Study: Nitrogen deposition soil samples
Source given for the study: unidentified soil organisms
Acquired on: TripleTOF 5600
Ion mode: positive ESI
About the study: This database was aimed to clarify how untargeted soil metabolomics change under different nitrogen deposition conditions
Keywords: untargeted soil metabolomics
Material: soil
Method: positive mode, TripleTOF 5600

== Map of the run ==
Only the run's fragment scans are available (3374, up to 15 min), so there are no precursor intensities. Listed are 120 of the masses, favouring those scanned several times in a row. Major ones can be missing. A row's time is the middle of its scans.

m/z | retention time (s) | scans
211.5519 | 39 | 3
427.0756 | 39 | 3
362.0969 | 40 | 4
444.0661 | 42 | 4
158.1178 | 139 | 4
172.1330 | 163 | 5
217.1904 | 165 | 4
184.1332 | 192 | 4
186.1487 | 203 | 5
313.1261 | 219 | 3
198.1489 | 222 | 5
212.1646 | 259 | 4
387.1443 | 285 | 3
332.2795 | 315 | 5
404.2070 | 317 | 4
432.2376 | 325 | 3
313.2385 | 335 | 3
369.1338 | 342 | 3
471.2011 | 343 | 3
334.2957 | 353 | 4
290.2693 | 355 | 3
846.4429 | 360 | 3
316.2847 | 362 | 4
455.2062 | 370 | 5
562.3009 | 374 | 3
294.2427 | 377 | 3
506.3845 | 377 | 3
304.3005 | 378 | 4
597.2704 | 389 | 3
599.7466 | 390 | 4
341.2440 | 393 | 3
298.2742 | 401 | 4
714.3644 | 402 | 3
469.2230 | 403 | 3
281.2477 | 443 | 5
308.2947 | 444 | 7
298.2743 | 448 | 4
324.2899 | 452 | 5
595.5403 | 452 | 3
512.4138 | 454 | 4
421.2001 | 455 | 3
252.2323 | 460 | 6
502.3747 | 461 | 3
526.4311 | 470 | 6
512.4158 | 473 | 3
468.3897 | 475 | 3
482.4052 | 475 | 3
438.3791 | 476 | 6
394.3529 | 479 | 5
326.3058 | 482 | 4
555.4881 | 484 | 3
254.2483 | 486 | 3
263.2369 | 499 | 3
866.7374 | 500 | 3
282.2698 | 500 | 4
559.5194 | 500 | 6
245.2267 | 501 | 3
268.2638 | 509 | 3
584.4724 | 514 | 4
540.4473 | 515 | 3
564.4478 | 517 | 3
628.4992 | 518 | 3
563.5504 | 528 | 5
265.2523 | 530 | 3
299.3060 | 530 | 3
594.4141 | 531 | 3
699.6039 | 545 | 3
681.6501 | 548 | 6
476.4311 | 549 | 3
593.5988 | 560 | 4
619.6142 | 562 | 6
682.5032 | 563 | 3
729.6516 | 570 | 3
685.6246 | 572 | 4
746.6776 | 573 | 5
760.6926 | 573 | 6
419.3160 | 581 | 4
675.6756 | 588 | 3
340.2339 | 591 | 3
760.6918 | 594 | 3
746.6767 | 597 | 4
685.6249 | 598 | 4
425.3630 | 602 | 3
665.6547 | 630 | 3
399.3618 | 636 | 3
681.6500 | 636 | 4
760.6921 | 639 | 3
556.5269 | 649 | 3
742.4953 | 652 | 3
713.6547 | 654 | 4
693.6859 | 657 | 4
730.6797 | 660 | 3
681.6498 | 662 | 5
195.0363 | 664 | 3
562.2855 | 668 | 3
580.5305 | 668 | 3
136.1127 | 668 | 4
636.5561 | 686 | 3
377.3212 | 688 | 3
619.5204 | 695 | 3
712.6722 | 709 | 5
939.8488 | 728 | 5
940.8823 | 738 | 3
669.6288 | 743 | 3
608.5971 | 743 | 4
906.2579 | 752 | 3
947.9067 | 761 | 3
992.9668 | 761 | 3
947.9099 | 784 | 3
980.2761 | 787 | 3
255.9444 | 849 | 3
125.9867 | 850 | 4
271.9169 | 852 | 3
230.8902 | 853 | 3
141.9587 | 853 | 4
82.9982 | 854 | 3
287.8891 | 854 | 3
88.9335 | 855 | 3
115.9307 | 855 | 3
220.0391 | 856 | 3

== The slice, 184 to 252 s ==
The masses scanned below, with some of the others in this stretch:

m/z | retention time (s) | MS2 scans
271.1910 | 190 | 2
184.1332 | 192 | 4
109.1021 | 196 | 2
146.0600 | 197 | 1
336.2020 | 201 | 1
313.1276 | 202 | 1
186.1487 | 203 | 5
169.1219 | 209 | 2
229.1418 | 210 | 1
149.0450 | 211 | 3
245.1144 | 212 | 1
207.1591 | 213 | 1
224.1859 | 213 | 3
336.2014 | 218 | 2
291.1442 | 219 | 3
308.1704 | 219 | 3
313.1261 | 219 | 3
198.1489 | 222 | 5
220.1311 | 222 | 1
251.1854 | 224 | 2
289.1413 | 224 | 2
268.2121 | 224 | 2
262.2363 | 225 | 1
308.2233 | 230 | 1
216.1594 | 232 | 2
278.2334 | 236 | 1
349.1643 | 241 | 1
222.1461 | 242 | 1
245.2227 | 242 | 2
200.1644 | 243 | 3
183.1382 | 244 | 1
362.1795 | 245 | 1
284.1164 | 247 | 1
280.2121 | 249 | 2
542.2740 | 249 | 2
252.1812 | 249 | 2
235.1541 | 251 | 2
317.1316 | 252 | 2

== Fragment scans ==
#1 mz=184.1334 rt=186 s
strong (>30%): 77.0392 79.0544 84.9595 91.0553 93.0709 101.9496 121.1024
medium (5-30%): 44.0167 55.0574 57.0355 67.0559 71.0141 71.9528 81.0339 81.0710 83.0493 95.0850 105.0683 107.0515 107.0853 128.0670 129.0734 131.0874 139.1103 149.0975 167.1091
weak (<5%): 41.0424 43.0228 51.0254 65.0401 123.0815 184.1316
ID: Ion formula C10H18NO2+; adduct and structure open. Confidence 0.98.
Assigned peaks:
  65.0401: C5H5+
  71.0141: C3H3O2+
  77.0392: C6H5+
  79.0544: C6H7+
  81.0339: C5H5O+
  81.0710: C6H9+
  83.0493: C5H7O+
  91.0553: C7H7+
  93.0709: C7H9+ (loss of C3H9NO2)
  95.0850: C7H11+ (loss of C3H7NO2)
  105.0683: C8H9+
  107.0853: C8H11+ (loss of C2H7NO2)
  121.1024: C9H13+ (loss of CH5NO2)
  123.0815: C8H11O+ (loss of C2H7NO)
  139.1103: C9H15O+ (loss of CH3NO)
  149.0975: C10H13O+ (loss of H2O + NH3)
  184.1316: precursor

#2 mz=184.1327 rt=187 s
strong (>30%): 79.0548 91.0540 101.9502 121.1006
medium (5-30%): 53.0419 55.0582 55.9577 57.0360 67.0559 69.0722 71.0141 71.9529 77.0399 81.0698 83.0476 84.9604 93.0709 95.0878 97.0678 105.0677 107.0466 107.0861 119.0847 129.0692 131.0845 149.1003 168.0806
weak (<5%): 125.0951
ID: Ion formula C10H18NO2+; adduct and structure open. Confidence 0.98.
Assigned peaks:
  71.0141: C3H3O2+
  77.0399: C6H5+
  79.0548: C6H7+
  81.0698: C6H9+
  83.0476: C5H7O+
  91.0540: C7H7+
  93.0709: C7H9+ (loss of C3H9NO2)
  107.0861: C8H11+ (loss of C2H7NO2)
  119.0847: C9H11+
  121.1006: C9H13+ (loss of CH5NO2)
  125.0951: C8H13O+ (loss of C2H5NO)
  131.0845: C10H11+ (loss of 2 H2O + NH3)

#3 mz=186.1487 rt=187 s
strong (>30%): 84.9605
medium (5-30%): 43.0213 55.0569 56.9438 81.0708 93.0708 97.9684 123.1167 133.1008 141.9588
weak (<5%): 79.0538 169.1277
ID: Ion formula C10H20NO2+; adduct and structure open. Some main peaks are unassigned, so the spectrum may be mixed.

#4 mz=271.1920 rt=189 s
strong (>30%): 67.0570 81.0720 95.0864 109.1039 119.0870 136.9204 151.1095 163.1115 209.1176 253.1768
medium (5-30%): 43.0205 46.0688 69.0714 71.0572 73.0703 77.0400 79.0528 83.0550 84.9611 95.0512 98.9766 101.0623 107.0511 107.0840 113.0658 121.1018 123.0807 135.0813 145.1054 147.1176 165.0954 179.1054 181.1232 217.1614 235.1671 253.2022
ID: Tentative composition C15H27O4+.

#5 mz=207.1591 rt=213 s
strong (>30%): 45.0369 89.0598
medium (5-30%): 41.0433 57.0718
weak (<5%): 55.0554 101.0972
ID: [M+H]+, C10H22O4, CCCCOCCOCCOCCO, Triethylene glycol monobutyl ether [level 2].
Assigned peaks:
  55.0554: C4H7+
  89.0598: C4H9O2+ from *CCOCCO
  101.0972: C6H13O+ from *CCOCCCC

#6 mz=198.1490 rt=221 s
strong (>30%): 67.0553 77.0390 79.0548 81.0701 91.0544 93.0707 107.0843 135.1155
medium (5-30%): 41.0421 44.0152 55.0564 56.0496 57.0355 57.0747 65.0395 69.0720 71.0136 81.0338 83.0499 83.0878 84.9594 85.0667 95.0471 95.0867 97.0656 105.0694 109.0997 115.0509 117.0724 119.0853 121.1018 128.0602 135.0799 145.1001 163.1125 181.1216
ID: Ion formula C11H20NO2+; adduct and structure open. Confidence 1.00.
Assigned peaks:
  56.0496: C3H6N+
  65.0395: C5H5+
  67.0553: C5H7+
  71.0136: C3H3O2+
  77.0390: C6H5+
  79.0548: C6H7+
  81.0338: C5H5O+
  81.0701: C6H9+
  83.0499: C5H7O+
  91.0544: C7H7+
  93.0707: C7H9+
  95.0867: C7H11+
  97.0656: C6H9O+
  105.0694: C8H9+
  107.0843: C8H11+ (loss of C3H9NO2)
  109.0997: C8H13+ (loss of C3H7NO2)
  119.0853: C9H11+
  121.1018: C9H13+ (loss of C2H7NO2)
  135.0799: C9H11O+
  135.1155: C10H15+ (loss of CH5NO2)
  145.1001: C11H13+ (loss of 2 H2O + NH3)
  163.1125: C11H15O+ (loss of H2O + NH3)
  181.1216: C11H17O2+ (loss of NH3)

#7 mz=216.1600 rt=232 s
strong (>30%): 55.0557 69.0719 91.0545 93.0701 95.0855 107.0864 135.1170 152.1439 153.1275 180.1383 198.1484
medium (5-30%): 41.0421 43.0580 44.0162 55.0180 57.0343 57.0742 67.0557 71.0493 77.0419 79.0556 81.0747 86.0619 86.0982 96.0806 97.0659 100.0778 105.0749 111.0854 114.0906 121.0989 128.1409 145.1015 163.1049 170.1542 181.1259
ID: Likely formula C11H21NO3 ([M+H]+, ion C11H22NO3+). Confidence 0.99.
Assigned peaks:
  55.0180: C3H3O+
  55.0557: C4H7+
  57.0343: C3H5O+
  67.0557: C5H7+
  71.0493: C4H7O+
  79.0556: C6H7+
  91.0545: C7H7+
  93.0701: C7H9+
  95.0855: C7H11+
  96.0806: C6H10N+
  97.0659: C6H9O+
  107.0864: C8H11+
  114.0906: C6H12NO+
  135.1170: C10H15+
  145.1015: C11H13+
  152.1439: C10H18N+ (loss of CH2O2 + H2O)
  153.1275: C10H17O+ (loss of CH5NO2)
  170.1542: C10H20NO+ (loss of CH2O2)
  180.1383: C11H18NO+ (loss of 2 H2O)
  198.1484: C11H20NO2+ (loss of H2O)
Chance of each structure for C11H21NO3 [M+H]+:
  11-amino-11-oxoundecanoic acid, NC(=O)CCCCCCCCCC(=O)O (in silico): 18%
  something else: 82%

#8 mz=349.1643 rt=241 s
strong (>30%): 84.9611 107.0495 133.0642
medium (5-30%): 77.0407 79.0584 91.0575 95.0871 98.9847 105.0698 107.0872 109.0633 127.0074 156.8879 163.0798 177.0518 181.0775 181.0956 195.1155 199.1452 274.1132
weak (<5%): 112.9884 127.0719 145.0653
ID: Likely formula C19H24O6 ([M+H]+, ion C19H25O6+). Confidence 0.86.
Assigned peaks:
  95.0871: C7H11+
  105.0698: C8H9+
  107.0495: C7H7O+
  107.0872: C8H11+
  109.0633: C7H9O+
  112.9884: C4HO4+
  133.0642: C9H9O+
  145.0653: C10H9O+
  195.1155: C15H15+
Chance of each structure for C19H24O6 [M+H]+:
  Bisphenol F Bis(2,3-dihydroxypropyl) Ether, OCC(O)COc1ccc(Cc2ccc(OCC(O)CO)cc2)cc1: 36%
  something else: 64%

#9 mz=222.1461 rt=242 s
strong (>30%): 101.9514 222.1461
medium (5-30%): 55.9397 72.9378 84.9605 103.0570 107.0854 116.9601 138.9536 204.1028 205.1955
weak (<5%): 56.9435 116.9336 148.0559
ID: Ion formula C11H21NNaO2+; adduct and structure open. This ion alone may not settle the call. Some main peaks are unassigned, so the spectrum may be mixed.

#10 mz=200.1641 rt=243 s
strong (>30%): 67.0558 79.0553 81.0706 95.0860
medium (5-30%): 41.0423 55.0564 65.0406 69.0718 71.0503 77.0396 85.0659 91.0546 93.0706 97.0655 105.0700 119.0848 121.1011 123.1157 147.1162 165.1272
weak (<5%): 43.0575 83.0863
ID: Ion formula C11H22NO2+; adduct and structure open. Confidence 0.98.
Assigned peaks:
  67.0558: C5H7+
  71.0503: C4H7O+
  77.0396: C6H5+
  79.0553: C6H7+
  81.0706: C6H9+
  83.0863: C6H11+
  85.0659: C5H9O+
  91.0546: C7H7+
  93.0706: C7H9+
  95.0860: C7H11+
  97.0655: C6H9O+
  105.0700: C8H9+
  119.0848: C9H11+
  121.1011: C9H13+
  123.1157: C9H15+ (loss of C2H7NO2)
  147.1162: C11H15+ (loss of 2 H2O + NH3)
  165.1272: C11H17O+ (loss of H2O + NH3)

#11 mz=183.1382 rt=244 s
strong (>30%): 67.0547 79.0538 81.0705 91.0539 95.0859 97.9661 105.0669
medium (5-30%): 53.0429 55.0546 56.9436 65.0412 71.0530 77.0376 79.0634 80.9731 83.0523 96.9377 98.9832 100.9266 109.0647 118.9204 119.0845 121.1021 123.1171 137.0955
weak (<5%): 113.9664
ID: Likely formula C11H18O2 ([M+H]+, ion C11H19O2+). Confidence 0.84.
Assigned peaks:
  55.0546: C4H7+
  67.0547: C5H7+
  77.0376: C6H5+
  79.0538: C6H7+
  81.0705: C6H9+
  91.0539: C7H7+
  95.0859: C7H11+ (loss of C4H8O2)
  109.0647: C7H9O+ (loss of C4H10O)
  119.0845: C9H11+
  121.1021: C9H13+ (loss of C2H6O2)
  123.1171: C9H15+ (loss of C2H4O2)
  137.0955: C9H13O+ (loss of C2H6O)

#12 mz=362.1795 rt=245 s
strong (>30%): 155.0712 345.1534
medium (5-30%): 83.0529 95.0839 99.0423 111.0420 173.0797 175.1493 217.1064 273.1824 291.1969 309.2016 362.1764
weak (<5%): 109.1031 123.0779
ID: Tentative composition C16H28NO8+. The call may need more than this one scan. Confidence 0.53.
Assigned peaks:
  155.0712: C8H11O3+
  173.0797: C8H13O4+
  175.1493: C13H19+
  217.1064: C10H17O5+
  345.1534: C16H25O8+ (loss of NH3)

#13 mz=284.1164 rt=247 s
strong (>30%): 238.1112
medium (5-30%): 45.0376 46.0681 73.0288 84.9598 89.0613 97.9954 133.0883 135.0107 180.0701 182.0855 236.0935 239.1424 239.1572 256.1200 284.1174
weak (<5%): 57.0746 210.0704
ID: Formula candidates: C10H22NO6S+, score 0.18. Precursor loses CH2O2 to 238.1112. Small ions: 89.0613 C4H9O2+, 73.0288 C3H5O2+.

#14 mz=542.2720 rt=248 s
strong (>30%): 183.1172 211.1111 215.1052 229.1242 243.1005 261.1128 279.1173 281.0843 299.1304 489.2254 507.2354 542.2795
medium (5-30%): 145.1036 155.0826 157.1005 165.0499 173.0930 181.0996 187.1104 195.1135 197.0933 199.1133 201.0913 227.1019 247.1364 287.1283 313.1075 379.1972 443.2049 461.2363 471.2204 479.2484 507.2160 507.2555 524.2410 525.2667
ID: Ion formula C30H40NO8+; adduct and structure open. A better scan would help confirm this. Confidence 0.96.
Assigned peaks:
  157.1005: C12H13+
  181.0996: C14H13+
  183.1172: C14H15+
  187.1104: C13H15O+
  199.1133: C14H15O+
  201.0913: C13H13O2+
  211.1111: C15H15O+
  215.1052: C14H15O2+
  229.1242: C15H17O2+
  243.1005: C15H15O3+
  261.1128: C15H17O4+
  279.1173: C22H15+
  287.1283: C17H19O4+
  299.1304: C18H19O4+
  313.1075: C18H17O5+
  443.2049: C25H31O7+ (loss of C5H9NO)
  461.2363: C29H33O5+
  471.2204: C30H31O5+
  489.2254: C30H33O6+ (loss of 2 H2O + NH3)
  507.2354: C30H35O7+ (loss of H2O + NH3)
  542.2795: precursor

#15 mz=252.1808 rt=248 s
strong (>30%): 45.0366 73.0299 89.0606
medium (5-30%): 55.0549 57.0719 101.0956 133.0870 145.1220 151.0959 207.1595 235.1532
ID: Tentatively 2-[2-(2-butoxyethoxy)ethoxy]ethyl formate, CCCCOCCOCCOCCOC=O or a related isomer (C11H22O5, [M+NH4]+). Confidence 0.52.
Assigned peaks:
  55.0549: C4H7+
  73.0299: C3H5O2+
  89.0606: C4H9O2+
  101.0956: C6H13O+
  133.0870: C6H13O3+
  145.1220: C8H17O2+
  151.0959: C6H15O4+
  207.1595: C10H23O4+ (loss of CH3NO)
  235.1532: C11H23O5+ (loss of NH3)
Chance of each structure for C11H22O5 [M+NH4]+:
  2-[2-(2-butoxyethoxy)ethoxy]ethyl formate, CCCCOCCOCCOCCOC=O: 42%
  something else: 58%

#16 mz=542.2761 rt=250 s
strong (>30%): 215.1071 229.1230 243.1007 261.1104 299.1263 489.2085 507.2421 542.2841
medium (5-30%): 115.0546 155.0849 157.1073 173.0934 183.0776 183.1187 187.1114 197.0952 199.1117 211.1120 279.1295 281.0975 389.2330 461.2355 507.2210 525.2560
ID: Precursor loses H2O + NH3 to 507.2421. Small ions: 115.0546 C9H7+.

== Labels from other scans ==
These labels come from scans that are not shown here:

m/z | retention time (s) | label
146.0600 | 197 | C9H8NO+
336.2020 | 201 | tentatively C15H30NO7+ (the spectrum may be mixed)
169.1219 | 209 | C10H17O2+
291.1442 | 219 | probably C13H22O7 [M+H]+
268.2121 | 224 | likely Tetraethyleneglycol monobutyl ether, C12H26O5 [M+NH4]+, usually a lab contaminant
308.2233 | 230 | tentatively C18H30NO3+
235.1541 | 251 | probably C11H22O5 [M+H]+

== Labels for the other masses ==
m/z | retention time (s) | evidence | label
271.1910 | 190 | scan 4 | tentatively C15H27O4+
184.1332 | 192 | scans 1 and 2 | C10H18NO2+
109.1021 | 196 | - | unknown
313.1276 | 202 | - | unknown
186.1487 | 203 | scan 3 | probably C10H20NO2+ (the spectrum may be mixed)
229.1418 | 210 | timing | probably [M+Na]+ of the molecule that gives 207.1591 (putatively Triethylene glycol monobutyl ether), usually a lab contaminant
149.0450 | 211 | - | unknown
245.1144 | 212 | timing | probably [M+K]+ of the molecule that gives 207.1591 (putatively Triethylene glycol monobutyl ether), usually a lab contaminant
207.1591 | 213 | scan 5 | putatively Triethylene glycol monobutyl ether, C10H22O4 [M+H]+, usually a lab contaminant
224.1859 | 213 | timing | probably [M+NH4]+ of the molecule that gives 207.1591 (putatively Triethylene glycol monobutyl ether), usually a lab contaminant
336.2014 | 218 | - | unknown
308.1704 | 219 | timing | probably [M+NH4]+ of the molecule that gives 291.1442 (C13H22O7)
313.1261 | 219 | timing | probably [M+Na]+ of the molecule that gives 291.1442 (C13H22O7)
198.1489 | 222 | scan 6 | C11H20NO2+
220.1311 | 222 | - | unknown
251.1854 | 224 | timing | probably [M+H]+ of the molecule that gives 268.2121 (likely Tetraethyleneglycol monobutyl ether), usually a lab contaminant
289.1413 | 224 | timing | probably [M+K]+ of the molecule that gives 268.2121 (likely Tetraethyleneglycol monobutyl ether), usually a lab contaminant
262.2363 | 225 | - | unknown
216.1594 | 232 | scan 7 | probably C11H21NO3 [M+H]+
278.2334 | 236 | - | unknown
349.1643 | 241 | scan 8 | probably C19H24O6 [M+H]+
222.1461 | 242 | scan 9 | probably C11H21NNaO2+ (the spectrum may be mixed)
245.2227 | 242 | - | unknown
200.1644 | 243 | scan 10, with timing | probably [M+NH4]+ of the molecule that gives 183.1382 (C11H18O2)
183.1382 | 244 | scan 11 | probably C11H18O2 [M+H]+
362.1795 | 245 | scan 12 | tentatively C16H28NO8+
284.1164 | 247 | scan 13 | unknown
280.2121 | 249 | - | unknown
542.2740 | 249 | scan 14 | probably C30H40NO8+
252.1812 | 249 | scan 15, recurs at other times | tentatively 2-[2-(2-butoxyethoxy)ethoxy]ethyl formate or an isomer, C11H22O5 [M+NH4]+, usually a lab contaminant (perhaps background, or a peak's tail)
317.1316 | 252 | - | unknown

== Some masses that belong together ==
- At 213 s, 4 masses probably come from one molecule, putatively Triethylene glycol monobutyl ether (C10H22O4), usually a lab contaminant: 207.1591 [M+H]+, 229.1418 [M+Na]+, 224.1859 [M+NH4]+ and 245.1144 [M+K]+.
- At 219 s, 3 masses probably come from one molecule, C13H22O7: 291.1442 [M+H]+, 313.1261 [M+Na]+ and 308.1704 [M+NH4]+.
- At 224 s, 3 masses probably come from one molecule, likely Tetraethyleneglycol monobutyl ether (C12H26O5), usually a lab contaminant: 268.2121 [M+NH4]+, 251.1854 [M+H]+ and 289.1413 [M+K]+.
- At 244 s, 2 masses probably come from one molecule, C11H18O2: 183.1382 [M+H]+ and 200.1644 [M+NH4]+.